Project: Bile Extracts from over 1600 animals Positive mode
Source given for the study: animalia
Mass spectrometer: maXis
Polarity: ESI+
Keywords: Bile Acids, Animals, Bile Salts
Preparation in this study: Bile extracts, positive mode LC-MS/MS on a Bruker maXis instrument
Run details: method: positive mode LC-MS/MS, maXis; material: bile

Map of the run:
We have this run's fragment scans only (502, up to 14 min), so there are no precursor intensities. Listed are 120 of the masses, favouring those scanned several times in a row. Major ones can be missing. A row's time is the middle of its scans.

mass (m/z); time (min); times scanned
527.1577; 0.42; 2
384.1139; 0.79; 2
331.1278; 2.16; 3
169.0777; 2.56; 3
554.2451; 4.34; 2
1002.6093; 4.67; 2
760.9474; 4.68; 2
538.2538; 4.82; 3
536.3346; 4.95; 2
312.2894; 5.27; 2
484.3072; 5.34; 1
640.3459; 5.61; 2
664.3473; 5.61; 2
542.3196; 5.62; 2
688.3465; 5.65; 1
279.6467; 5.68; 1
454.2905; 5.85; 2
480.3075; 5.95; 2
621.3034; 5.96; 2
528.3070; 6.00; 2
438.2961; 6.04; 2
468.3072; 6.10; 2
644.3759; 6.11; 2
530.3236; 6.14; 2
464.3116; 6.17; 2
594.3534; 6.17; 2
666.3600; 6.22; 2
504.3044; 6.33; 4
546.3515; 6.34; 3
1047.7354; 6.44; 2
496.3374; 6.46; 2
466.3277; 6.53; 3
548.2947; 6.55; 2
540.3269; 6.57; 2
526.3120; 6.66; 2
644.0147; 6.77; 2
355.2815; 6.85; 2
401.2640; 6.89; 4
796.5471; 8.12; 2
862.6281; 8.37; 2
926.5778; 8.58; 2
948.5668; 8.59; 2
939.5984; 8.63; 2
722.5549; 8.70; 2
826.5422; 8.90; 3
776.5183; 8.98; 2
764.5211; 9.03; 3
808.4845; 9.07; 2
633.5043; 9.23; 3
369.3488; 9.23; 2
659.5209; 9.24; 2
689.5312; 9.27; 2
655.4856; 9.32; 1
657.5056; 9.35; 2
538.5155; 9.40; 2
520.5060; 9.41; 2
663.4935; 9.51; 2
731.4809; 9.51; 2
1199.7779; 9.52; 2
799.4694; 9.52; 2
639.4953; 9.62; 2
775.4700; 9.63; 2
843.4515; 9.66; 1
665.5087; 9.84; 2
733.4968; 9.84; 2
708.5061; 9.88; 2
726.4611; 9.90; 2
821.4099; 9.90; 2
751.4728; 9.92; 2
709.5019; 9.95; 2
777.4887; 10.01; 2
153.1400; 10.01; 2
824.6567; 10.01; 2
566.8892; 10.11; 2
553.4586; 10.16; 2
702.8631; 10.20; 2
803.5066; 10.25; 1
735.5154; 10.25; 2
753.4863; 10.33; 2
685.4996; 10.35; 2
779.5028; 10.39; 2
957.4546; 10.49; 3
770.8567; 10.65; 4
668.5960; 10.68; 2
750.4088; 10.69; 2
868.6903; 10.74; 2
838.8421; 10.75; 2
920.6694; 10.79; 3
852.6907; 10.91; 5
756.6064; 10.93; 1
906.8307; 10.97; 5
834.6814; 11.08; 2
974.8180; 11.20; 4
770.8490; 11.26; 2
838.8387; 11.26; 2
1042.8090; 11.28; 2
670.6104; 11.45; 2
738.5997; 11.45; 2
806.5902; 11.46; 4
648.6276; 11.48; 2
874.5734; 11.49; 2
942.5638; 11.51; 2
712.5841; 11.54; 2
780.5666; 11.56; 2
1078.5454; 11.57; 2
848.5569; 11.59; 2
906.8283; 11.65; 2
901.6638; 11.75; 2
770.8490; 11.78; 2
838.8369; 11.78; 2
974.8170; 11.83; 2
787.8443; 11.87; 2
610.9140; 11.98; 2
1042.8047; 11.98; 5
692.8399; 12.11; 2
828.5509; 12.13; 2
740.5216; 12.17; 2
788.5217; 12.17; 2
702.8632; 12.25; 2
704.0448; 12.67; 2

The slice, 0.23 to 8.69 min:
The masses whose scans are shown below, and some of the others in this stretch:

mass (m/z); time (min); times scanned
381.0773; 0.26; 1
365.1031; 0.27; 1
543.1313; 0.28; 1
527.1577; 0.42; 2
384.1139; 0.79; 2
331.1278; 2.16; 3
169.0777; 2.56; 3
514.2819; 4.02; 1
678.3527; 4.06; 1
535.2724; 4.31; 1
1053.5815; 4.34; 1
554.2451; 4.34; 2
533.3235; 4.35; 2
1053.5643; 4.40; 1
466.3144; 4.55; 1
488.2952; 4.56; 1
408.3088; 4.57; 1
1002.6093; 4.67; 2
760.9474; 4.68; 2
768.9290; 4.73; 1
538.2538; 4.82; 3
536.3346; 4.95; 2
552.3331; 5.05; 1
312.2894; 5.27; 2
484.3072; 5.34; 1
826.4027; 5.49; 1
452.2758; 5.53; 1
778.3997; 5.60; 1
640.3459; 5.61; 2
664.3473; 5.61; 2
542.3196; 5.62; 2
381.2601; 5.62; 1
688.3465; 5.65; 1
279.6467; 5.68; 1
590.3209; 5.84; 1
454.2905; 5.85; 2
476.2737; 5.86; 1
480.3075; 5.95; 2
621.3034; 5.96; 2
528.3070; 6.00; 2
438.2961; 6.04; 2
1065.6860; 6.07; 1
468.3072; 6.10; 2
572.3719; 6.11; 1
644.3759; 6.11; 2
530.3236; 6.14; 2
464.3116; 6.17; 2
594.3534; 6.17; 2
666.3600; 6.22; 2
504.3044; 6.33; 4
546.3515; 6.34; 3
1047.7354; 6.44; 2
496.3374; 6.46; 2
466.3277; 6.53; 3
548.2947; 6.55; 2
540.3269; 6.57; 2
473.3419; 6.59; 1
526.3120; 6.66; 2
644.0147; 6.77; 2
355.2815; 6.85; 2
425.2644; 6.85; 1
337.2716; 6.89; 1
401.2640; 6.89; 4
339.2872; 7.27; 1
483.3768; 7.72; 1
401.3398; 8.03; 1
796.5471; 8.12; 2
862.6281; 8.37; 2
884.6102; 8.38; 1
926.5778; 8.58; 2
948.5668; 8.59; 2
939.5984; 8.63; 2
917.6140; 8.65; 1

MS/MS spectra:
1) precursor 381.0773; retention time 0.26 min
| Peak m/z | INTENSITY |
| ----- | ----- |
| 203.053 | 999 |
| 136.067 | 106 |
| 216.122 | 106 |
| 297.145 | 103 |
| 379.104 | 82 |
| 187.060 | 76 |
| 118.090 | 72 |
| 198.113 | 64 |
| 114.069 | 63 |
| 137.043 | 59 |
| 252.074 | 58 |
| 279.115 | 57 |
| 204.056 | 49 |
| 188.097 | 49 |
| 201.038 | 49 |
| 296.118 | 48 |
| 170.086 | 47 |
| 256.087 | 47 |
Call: Best ion formula, uncertain: C12H22KO11+. This ion alone may not settle the call.

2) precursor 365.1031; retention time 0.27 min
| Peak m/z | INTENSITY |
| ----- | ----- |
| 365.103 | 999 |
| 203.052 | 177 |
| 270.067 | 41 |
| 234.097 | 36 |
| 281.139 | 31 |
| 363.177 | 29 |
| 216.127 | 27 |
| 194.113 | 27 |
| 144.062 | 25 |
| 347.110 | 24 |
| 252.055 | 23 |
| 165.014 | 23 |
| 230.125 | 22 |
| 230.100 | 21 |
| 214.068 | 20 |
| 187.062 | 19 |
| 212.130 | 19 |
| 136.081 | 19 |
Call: Ion formula C12H22NaO11+; adduct and structure open. This scan alone may not settle the call.

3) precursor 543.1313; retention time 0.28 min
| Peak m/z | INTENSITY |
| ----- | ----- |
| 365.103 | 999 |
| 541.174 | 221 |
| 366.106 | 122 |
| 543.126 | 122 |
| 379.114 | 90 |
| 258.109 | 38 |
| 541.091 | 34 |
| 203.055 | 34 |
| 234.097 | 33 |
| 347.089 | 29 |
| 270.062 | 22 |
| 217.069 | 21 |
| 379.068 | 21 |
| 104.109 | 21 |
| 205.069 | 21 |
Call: Best ion formula, uncertain: C18H32KO16+. This ion alone may not settle the call.

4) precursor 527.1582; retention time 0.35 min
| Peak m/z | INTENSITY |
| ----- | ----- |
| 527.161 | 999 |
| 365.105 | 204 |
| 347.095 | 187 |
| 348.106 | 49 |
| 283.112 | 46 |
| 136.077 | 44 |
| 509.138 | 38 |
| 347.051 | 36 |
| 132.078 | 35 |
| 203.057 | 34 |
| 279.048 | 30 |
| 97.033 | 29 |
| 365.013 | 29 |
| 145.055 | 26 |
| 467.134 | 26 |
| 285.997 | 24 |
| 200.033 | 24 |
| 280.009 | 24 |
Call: Ion formula C18H32NaO16+; adduct and structure open.
Fragment ions:
- 527.161: C18H32NaO16+ precursor
- 467.134: C16H28NaO14+ (C2H4O2 lost)
- 365.105: C12H22NaO11+
- 347.095: C12H20NaO10+

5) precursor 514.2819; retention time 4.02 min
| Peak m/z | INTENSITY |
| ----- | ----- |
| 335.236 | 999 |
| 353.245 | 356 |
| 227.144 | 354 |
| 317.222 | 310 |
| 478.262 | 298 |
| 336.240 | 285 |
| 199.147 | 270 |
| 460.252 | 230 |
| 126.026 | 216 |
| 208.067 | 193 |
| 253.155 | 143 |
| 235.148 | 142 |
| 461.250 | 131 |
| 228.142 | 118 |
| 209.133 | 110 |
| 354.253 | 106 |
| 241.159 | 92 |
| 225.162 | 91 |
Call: [M+H]+ of C26H43NO7S; best candidate, uncertain: 7-oxo-taurodeoxycholate, CC(CCC(=O)NCCS(=O)(=O)O)C1CCC2C3C(=O)CC4CC(O)CCC4(C)C3CC(O)C12C.
Possible structures for C26H43NO7S [M+H]+ (probability):
- 7-oxo-taurodeoxycholate, CC(CCC(=O)NCCS(=O)(=O)O)C1CCC2C3C(=O)CC4CC(O)CCC4(C)C3CC(O)C12C, p=0.69
- something else, p=0.31
Fragment ions:
- 478.262: C26H40NO5S+ (2 H2O lost)
- 460.252: C26H38NO4S+ (3 H2O lost)
- 353.245: C24H33O2+
- 335.236: C24H31O+
- 241.159: C17H21O+
- 235.148: C18H19+
- 228.142: C12H22NOS+
- 227.144: C16H19O+
- 225.162: C17H21+
- 209.133: C16H17+
- 199.147: C15H19+

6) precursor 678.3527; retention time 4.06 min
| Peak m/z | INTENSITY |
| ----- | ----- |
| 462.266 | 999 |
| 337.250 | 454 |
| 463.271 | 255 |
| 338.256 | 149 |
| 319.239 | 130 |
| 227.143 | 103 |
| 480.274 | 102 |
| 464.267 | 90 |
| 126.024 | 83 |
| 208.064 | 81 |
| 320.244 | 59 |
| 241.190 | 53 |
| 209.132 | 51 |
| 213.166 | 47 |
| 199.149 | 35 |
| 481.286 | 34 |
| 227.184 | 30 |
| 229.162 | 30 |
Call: Ion C32H56NO12S+, likely [M+H]+ of C32H55NO12S; structure open. Class: Steroids and steroid derivatives.
Possible structures for C32H55NO12S [M+H]+ (probability):
- CC(CCC(=O)NCCS(=O)(=O)O)C1CCC2C3C(O)CC4CC(OC5OC(CO)C(O)C(O)C5O)CCC4(C)C3CC(O)C12C, p=0.43
- something else, p=0.57
Fragment ions:
- 338.256: C16H36NO6+
- 337.250: C24H33O+
- 227.143: C16H19O+
- 213.166: C13H25S+
- 209.132: C16H17+
- 208.064: C7H14NO4S+

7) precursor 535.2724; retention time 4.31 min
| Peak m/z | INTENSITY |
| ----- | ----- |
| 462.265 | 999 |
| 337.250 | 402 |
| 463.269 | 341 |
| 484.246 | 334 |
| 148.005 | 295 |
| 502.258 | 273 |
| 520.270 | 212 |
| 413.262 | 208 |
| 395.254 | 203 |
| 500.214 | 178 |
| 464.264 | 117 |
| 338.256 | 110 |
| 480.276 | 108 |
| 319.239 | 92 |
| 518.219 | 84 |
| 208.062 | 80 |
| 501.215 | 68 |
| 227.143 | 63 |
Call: Best ion formula, uncertain: C27H44NaO7S+. This ion alone may not settle the call.
Fragment ions:
- 395.254: C24H36NaO3+

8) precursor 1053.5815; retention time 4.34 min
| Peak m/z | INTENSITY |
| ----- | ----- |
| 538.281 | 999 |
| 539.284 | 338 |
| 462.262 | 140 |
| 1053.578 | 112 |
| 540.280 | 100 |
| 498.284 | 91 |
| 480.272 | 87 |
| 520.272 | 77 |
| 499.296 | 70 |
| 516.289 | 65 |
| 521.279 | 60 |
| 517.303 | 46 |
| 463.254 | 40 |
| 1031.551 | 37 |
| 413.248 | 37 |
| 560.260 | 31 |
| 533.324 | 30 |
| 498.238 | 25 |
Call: Ion formula C52H90N2NaO14S2+; adduct and structure open. Some main peaks are unassigned, so the spectrum may be mixed.

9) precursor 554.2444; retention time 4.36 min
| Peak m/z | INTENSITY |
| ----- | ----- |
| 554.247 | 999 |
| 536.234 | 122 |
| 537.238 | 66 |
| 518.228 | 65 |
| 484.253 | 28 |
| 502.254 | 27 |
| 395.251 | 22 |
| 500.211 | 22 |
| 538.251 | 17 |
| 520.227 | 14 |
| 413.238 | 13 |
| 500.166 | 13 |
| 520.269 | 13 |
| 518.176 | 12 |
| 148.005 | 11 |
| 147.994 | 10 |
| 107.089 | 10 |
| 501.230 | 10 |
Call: Best ion formula, uncertain: C29H36N3O8+. This scan alone may not settle the call.

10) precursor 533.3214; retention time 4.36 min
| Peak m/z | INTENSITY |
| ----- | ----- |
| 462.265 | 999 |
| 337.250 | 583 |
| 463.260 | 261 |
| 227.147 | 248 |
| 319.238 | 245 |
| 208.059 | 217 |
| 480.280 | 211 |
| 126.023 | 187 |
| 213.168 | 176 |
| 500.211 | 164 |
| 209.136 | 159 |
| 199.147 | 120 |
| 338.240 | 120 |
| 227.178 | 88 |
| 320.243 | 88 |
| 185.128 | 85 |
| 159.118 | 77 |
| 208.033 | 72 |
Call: Tentative: Taurocholic acid (C26H45NO7S, [M+NH4]+), C1C2C(C(O)CC3CC(O)CCC32C)C2CCC(C(C)CCC(=O)NCCS(=O)(=O)O)C2(C)C1O, or a close isomer.
Fragment ions:
- 480.280: C26H42NO5S+ (2 H2O + NH3 lost)
- 319.238: C19H31N2O2+
- 227.178: C17H23+
- 227.147: C13H23OS+
- 213.168: C13H25S+
- 209.136: C13H21S+
- 208.059: C10H10NO4+
- 199.147: C15H19+
- 185.128: C9H17N2O2+
- 159.118: C12H15+

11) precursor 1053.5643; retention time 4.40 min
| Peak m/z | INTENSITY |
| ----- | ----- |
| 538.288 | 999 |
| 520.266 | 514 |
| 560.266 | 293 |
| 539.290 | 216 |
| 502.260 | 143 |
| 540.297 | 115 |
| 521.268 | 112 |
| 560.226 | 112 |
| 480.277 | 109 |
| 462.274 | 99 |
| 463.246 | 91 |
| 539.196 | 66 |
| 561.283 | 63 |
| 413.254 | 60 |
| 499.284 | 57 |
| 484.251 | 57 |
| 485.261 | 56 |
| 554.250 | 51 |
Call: Elutes with scan 10, and together they fit one molecule, C26H45NO7S, as [M+NH4]+ there and [2M+Na]+ here. The ion is then C52H90N2NaO14S2+.

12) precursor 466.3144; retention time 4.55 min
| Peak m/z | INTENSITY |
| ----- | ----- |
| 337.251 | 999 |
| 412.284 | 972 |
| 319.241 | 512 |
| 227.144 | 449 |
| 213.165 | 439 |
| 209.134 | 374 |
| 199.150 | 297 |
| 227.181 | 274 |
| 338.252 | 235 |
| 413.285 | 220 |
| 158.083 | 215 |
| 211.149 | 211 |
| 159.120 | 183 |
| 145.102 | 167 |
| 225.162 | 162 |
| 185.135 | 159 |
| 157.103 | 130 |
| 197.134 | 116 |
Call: Neutral formula C26H43NO6 ([M+H]+); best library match glycocholic acid, SMILES CC(CCC(=O)NCC(=O)O)C1CCC2C3C(O)CC4CC(O)CCC4(C)C3CC(O)C12C.
Fragment ions:
- 412.284: C26H38NO3+ (3 H2O lost)
- 337.251: C24H33O+
- 319.241: C24H31+
- 227.181: C17H23+
- 227.144: C16H19O+
- 225.162: C17H21+
- 213.165: C16H21+
- 211.149: C16H19+
- 209.134: C16H17+
- 199.150: C15H19+
- 197.134: C15H17+
- 145.102: C11H13+

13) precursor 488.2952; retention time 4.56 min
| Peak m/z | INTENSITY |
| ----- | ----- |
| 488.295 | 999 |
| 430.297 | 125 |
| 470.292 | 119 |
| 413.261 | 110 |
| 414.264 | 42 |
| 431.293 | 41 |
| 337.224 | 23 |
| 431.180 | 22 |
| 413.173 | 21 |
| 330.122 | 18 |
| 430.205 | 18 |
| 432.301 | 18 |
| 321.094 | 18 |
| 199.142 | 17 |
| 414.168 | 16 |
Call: Comes out with scan 12, and together they fit one molecule, C26H43NO6, as [M+H]+ there and [M+Na]+ here. That would make the ion C26H43NNaO6+.

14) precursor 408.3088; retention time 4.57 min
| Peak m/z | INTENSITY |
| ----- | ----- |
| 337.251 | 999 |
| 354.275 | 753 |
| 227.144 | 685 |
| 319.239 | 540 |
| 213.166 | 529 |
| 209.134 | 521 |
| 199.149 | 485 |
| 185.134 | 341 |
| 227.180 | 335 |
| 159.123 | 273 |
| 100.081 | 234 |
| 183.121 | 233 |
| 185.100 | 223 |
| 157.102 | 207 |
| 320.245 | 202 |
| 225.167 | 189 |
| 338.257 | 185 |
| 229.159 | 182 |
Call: Best ion formula, uncertain: C24H42NO4+. This scan alone may not settle the call. Some main peaks are unassigned, so the spectrum may be mixed.

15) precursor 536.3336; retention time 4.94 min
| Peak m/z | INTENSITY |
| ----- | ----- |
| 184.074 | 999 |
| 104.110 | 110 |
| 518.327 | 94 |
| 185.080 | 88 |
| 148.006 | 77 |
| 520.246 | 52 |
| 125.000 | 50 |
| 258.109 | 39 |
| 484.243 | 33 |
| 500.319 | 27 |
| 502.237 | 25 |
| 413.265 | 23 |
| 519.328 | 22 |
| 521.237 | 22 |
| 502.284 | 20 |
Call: Ion C26H51NO8P+, likely [M+H]+ of C26H50NO8P; structure open.
Fragment ions:
- 518.327: C26H49NO7P+ (H2O lost)
- 125.000: C2H6O4P+

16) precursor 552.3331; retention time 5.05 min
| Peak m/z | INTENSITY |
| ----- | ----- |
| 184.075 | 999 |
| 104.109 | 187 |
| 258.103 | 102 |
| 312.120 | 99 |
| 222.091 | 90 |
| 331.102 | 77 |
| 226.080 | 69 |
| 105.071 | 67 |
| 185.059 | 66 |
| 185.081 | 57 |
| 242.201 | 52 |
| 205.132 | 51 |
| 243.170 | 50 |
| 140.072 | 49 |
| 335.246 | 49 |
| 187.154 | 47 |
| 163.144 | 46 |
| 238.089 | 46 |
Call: Ion C26H51NO9P+, likely [M+H]+ of C26H50NO9P; structure open. This scan alone may not settle the call.
Fragment ions:
- 312.120: C11H23NO7P+
- 184.075: C12H10NO+
- 140.072: C7H10NO2+
- 105.071: C8H9+

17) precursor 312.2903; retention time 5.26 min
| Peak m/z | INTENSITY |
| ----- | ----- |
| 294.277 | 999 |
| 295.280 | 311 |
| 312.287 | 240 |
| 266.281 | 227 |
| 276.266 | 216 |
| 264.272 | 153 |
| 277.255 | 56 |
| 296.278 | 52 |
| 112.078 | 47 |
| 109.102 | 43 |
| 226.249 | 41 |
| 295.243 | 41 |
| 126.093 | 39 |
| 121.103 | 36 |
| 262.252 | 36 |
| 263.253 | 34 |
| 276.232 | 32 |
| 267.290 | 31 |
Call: Ion formula C19H38NO2+; adduct and structure open. This scan alone may not settle the call.
Fragment ions:
- 312.287: C19H38NO2+ precursor
- 294.277: C19H36NO+ (H2O lost)
- 277.255: C19H33O+ (H2O + NH3 lost)
- 109.102: C8H13+

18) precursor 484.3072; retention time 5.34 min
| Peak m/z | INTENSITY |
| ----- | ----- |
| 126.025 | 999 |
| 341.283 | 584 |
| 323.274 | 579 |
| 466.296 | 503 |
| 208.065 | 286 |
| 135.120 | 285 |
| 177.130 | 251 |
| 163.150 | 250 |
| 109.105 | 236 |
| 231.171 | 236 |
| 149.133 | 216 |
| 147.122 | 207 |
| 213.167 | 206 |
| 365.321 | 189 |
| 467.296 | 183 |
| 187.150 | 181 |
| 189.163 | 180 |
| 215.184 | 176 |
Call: [M+H]+ of C26H45NO5S; best candidate, uncertain: Taurolithocholic acid, CC(CCC(=O)NCCS(=O)(=O)O)C1CCC2C3CCC4CC(O)CCC4(C)C3CCC12C. Class: Steroids and steroid derivatives.
Possible structures for C26H45NO5S [M+H]+ (probability):
- Taurolithocholic acid, CC(CCC(=O)NCCS(=O)(=O)O)C1CCC2C3CCC4CC(O)CCC4(C)C3CCC12C, p=0.56
- CC(CCC(=O)NCCS(=O)(=O)O)C1CCC2C3CCC4CC(O)CCC4(C)C3CC(C)C12, p=0.04
- something else, p=0.40
Fragment ions:
- 466.296: C26H44NO4S+ (H2O lost)
- 365.321: C24H45S+
- 341.283: C24H37O+
- 215.184: C13H27S+
- 213.167: C13H25S+
- 208.065: C7H14NO4S+
- 189.163: C14H21+
- 187.150: C11H23S+
- 177.130: C9H21OS+
- 149.133: C11H17+

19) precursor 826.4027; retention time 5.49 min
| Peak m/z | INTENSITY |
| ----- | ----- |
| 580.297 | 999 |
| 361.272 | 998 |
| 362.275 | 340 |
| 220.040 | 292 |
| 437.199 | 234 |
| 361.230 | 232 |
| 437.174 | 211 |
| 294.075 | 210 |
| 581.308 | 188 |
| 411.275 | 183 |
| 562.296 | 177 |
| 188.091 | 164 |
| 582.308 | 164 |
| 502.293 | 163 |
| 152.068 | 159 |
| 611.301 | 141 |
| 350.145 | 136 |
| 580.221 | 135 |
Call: No confident match or formula.

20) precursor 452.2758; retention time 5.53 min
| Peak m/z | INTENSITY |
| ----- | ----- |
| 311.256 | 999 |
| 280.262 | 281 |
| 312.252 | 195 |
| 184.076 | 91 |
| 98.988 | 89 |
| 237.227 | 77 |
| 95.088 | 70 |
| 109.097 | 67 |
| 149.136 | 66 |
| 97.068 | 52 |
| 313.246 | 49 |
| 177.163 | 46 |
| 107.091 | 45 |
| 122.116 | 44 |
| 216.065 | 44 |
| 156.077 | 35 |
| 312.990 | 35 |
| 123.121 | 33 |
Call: Ion formula C21H43NO7P+; adduct and structure open.
Fragment ions:
- 312.252: C18H34NO3+
- 311.256: C19H35O3+
- 280.262: C18H34NO+
- 184.076: C12H10NO+
- 177.163: C13H21+

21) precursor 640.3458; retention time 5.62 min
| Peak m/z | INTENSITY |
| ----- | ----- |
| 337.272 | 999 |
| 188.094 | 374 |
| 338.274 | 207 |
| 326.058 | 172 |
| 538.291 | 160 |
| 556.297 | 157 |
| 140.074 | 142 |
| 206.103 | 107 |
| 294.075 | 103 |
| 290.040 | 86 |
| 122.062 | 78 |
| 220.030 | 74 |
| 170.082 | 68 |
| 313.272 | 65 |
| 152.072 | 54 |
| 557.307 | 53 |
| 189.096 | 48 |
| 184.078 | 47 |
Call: Ion C29H55NO12P+, likely [M+H]+ of C29H54NO12P; structure open.
Possible structures for C29H54NO12P [M+H]+ (probability):
- CCCCCC=CCC=CCCCCCCCC(=O)OCC(O)COP(=O)(O)OCCNCC1(O)OCC(O)C(O)C1O, p=0.44
- CCCCCC=CCC=CCCCCCCCC(=O)OC(CO)COP(=O)(O)OCCNCC1(O)OCC(O)C(O)C1O, p=0.27
- Hexosyl LPE 18:2, CCCCCC=CCC=CCCCCCCCC(=O)OC(CO)COP(=O)(O)OCCNC1OC(CO)C(O)C(O)C1O, p=0.06
- something else, p=0.23
Fragment ions:
- 557.307: C25H50O11P+ (C4H5NO lost)
- 538.291: C28H45NO7P+
- 337.272: C21H37O3+
- 313.272: C19H37O3+
- 206.103: C8H16NO5+
- 170.082: C8H12NO3+
- 152.072: C8H10NO2+

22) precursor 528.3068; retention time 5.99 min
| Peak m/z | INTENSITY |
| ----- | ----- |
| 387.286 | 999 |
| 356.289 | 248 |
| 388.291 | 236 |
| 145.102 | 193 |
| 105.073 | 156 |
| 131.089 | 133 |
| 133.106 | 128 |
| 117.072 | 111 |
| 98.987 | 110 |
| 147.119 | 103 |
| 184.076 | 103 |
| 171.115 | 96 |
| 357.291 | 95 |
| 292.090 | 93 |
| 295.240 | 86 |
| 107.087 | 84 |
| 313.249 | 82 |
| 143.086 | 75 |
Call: Ion formula C27H47NO7P+; adduct and structure open. Class: Glycerophospholipids.
Fragment ions:
- 387.286: C25H39O3+
- 184.076: C12H10NO+
- 145.102: C11H13+
- 143.086: C11H11+

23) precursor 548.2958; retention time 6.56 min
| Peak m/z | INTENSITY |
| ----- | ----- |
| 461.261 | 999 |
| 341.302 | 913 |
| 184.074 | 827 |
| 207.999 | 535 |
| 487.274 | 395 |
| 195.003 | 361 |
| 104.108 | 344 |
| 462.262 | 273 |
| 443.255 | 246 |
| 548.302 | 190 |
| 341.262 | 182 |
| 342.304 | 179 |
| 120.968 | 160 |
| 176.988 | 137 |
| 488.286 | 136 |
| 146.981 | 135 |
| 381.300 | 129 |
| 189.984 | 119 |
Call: Tentatively the lipid LPS 18:0 (C24H48NO9P, [M+Na]+).
Fragment ions:
- 548.302: C24H48NNaO9P+ precursor
- 461.261: C21H43NaO7P+ (C3H5NO2 lost)
- 195.003: C3H9NaO6P+
- 146.981: C2H5NaO4P+
- 120.968: C2H2O4P+
- 104.108: C5H14NO+

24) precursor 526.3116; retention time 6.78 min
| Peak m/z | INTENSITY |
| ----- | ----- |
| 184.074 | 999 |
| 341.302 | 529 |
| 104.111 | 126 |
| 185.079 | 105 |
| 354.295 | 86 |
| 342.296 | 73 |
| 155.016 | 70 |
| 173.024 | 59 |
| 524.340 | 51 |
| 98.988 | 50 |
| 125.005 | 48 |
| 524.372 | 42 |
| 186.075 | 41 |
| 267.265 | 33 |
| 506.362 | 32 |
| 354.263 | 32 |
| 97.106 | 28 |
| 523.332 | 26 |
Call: Likely the lipid LPS 18:0 (C24H48NO9P, [M+H]+).
Fragment ions:
- 341.302: C21H41O3+
- 186.075: C8H12NO4+
- 184.074: C5H15NO4P+

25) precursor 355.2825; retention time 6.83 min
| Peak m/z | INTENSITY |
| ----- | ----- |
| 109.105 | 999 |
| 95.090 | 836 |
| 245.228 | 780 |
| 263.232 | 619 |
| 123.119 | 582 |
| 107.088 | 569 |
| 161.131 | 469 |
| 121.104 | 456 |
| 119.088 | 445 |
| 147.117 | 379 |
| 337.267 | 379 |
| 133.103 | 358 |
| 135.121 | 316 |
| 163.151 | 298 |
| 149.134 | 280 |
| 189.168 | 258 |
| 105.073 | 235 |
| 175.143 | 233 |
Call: Ion formula C21H39O4+; adduct and structure open. This scan alone may not settle the call. Some main peaks are unassigned, so the spectrum may be mixed.

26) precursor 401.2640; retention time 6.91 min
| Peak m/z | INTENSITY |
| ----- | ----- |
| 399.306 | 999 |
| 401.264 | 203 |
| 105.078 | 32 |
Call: Best ion formula, uncertain: C25H37O4+. This scan alone may not settle the call. Some main peaks are unassigned, so the spectrum may be mixed.

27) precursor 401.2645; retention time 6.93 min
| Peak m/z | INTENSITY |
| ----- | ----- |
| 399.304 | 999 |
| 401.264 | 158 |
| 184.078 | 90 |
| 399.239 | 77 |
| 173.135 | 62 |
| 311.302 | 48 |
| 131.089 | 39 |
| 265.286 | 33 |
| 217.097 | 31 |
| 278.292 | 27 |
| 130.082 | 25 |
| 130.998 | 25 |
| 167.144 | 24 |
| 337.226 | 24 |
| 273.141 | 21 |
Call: Best ion formula, uncertain: C23H38NaO4+. This scan alone may not settle the call. Some main peaks are unassigned, so the spectrum may be mixed.

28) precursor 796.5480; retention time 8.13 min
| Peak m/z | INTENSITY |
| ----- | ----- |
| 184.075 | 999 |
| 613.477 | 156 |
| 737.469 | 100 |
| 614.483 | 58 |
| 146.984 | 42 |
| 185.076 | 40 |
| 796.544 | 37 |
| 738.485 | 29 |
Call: Best ion formula, uncertain: C42H80NNaO9P+.
Fragment ions:
- 796.544: C42H80NNaO9P+ precursor
- 737.469: C39H71NaO9P+ (C3H9N lost)
- 146.984: C4H4O4P+

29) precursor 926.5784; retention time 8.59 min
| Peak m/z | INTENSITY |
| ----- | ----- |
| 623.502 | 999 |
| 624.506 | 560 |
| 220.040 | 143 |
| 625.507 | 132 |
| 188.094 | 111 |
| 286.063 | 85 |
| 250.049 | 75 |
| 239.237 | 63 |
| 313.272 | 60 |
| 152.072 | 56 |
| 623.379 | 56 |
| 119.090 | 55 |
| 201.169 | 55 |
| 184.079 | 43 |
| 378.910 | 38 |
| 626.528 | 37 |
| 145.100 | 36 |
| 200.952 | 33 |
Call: Best ion formula, uncertain: C49H85NO13P+. This scan alone may not settle the call.
Fragment ions:
- 624.506: C33H70NO9+
- 313.272: C19H37O3+
- 239.237: C16H31O+
- 152.072: C8H10NO2+

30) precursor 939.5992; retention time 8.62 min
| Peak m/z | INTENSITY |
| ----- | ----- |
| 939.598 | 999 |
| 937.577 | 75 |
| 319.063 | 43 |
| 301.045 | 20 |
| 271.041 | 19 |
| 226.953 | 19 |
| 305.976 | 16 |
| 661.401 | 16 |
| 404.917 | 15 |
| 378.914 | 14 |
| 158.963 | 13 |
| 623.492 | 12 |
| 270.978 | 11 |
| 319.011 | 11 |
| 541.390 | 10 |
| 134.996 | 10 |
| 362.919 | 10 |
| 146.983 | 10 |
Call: Best ion formula, uncertain: C51H88O13P+. This scan alone may not settle the call.

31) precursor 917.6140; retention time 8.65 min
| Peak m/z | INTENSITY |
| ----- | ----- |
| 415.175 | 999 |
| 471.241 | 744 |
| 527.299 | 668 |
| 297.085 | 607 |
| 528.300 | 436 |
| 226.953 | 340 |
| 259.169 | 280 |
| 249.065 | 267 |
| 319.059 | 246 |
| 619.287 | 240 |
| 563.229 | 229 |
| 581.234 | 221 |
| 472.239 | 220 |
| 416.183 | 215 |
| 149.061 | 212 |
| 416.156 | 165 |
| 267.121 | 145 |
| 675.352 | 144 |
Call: [M+H]+ of C56H84O10; best candidate, uncertain: CC(C)(C)c1cc(CCC(=O)OCC(CO)(COC(=O)CCc2cc(C(C)(C)C)c(O)c(C(C)(C)C)c2)COC(=O)CCc2cc(C(C)(C)C)c(O)c(C(C)(C)C)c2)cc(C(C)(C)C)c1O. This scan alone may not settle the call.
Possible structures for C56H84O10 [M+H]+ (probability):
- CC(C)(C)c1cc(CCC(=O)OCC(CO)(COC(=O)CCc2cc(C(C)(C)C)c(O)c(C(C)(C)C)c2)COC(=O)CCc2cc(C(C)(C)C)c(O)c(C(C)(C)C)c2)cc(C(C)(C)C)c1O, p=0.66
- something else, p=0.34
Fragment ions:
- 675.352: C40H51O9+
- 619.287: C36H43O9+
- 581.234: C32H37O10+
- 563.229: C32H35O9+
- 527.299: C31H43O7+
- 471.241: C27H35O7+
- 415.175: C23H27O7+
- 319.059: C19H11O5+
- 267.121: C14H19O5+
- 259.169: C17H23O2+

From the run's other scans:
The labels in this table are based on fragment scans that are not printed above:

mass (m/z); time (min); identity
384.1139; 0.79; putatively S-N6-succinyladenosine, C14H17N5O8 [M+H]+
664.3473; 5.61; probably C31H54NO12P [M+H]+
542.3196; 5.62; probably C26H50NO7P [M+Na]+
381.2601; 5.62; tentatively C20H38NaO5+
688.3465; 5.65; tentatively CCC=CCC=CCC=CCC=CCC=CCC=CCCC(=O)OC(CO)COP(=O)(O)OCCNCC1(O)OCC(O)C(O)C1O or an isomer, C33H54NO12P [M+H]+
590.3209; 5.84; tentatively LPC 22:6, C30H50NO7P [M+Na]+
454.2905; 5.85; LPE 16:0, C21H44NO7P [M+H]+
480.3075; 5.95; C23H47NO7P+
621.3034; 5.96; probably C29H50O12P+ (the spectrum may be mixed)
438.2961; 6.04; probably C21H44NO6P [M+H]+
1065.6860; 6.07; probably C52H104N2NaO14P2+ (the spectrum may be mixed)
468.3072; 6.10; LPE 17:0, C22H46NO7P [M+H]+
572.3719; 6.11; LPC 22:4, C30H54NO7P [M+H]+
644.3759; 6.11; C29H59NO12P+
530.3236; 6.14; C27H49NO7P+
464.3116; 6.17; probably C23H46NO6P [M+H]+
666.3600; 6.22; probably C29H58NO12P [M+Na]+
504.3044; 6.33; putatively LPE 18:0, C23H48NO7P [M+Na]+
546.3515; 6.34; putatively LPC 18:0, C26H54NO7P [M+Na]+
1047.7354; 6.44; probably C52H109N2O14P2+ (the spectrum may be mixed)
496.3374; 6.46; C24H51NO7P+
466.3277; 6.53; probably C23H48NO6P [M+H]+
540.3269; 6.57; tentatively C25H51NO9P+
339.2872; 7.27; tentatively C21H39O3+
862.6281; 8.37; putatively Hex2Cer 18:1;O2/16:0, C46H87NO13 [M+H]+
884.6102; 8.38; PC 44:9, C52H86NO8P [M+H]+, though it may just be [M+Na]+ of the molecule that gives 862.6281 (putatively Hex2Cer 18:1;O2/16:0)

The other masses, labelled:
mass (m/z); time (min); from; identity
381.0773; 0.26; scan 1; tentatively C12H22KO11+
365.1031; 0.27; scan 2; probably C12H22NaO11+
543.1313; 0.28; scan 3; tentatively C18H32KO16+
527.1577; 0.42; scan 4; C18H32NaO16+
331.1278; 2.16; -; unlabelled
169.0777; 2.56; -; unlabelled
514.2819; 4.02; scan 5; tentatively 7-oxo-taurodeoxycholate, C26H43NO7S [M+H]+
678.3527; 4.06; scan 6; probably C32H55NO12S [M+H]+
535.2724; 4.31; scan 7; tentatively C27H44NaO7S+
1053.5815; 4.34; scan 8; probably C52H90N2NaO14S2+ (the spectrum may be mixed)
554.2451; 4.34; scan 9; tentatively C29H36N3O8+
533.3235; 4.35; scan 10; tentatively Taurocholic acid or an isomer, C26H45NO7S [M+NH4]+
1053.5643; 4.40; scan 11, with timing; probably [2M+Na]+ of the molecule that gives 533.3235 (tentatively Taurocholic acid or an isomer)
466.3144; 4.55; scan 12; putatively glycocholic acid, C26H43NO6 [M+H]+
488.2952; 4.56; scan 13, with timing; probably [M+Na]+ of the molecule that gives 466.3144 (putatively glycocholic acid)
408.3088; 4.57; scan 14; tentatively C24H42NO4+ (the spectrum may be mixed)
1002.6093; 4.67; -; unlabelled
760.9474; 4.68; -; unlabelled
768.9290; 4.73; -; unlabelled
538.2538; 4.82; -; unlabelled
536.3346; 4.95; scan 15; probably C26H50NO8P [M+H]+
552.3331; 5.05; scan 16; probably C26H50NO9P [M+H]+
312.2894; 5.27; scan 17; probably C19H38NO2+
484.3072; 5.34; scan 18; tentatively Taurolithocholic acid, C26H45NO5S [M+H]+
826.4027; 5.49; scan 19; unlabelled
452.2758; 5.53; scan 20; C21H43NO7P+
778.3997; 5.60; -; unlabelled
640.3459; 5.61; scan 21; probably C29H54NO12P [M+H]+
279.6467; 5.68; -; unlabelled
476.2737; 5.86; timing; probably [M+Na]+ of the molecule that gives 454.2905 (LPE 16:0)
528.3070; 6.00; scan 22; C27H47NO7P+
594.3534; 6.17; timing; probably [M+Na]+ of the molecule that gives 572.3719 (LPC 22:4)
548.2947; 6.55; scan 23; tentatively LPS 18:0, C24H48NO9P [M+Na]+
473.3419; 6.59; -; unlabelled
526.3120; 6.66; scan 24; likely LPS 18:0, C24H48NO9P [M+H]+
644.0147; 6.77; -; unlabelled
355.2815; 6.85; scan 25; probably C21H39O4+ (the spectrum may be mixed)
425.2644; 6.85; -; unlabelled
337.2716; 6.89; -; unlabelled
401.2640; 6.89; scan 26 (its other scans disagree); tentatively C25H37O4+ (the spectrum may be mixed)
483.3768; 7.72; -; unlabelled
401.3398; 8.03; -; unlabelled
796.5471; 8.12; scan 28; tentatively C42H80NNaO9P+
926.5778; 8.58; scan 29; tentatively C49H85NO13P+
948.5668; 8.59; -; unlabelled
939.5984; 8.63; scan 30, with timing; tentatively C51H88O13P+, though it may just be [M+Na]+ of the molecule that gives 917.6140 (C56H84O10), usually a lab contaminant
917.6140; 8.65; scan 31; tentatively CC(C)(C)c1cc(CCC(=O)OCC(CO)(COC(=O)CCc2cc(C(C)(C)C)c(O)c(C(C)(C)C)c2)COC(=O)CCc2cc(C(C)(C)C)c(O)c(C(C)(C)C)c2)cc(C(C)(C)C)c1O, C56H84O10 [M+H]+, usually a lab contaminant

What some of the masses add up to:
- At 4.35 min, 2 masses probably come from one molecule, tentatively Taurocholic acid or an isomer (C26H45NO7S): 533.3235 [M+NH4]+ and 1053.5643 [2M+Na]+.
- At 4.55 min, 2 masses probably come from one molecule, putatively glycocholic acid (C26H43NO6): 466.3144 [M+H]+ and 488.2952 [M+Na]+.
- At 5.85 min, 2 masses probably come from one molecule, LPE 16:0 (C21H44NO7P): 454.2905 [M+H]+ and 476.2737 [M+Na]+.
- At 6.11 min, 2 masses probably come from one molecule, LPC 22:4 (C30H54NO7P): 572.3719 [M+H]+ and 594.3534 [M+Na]+.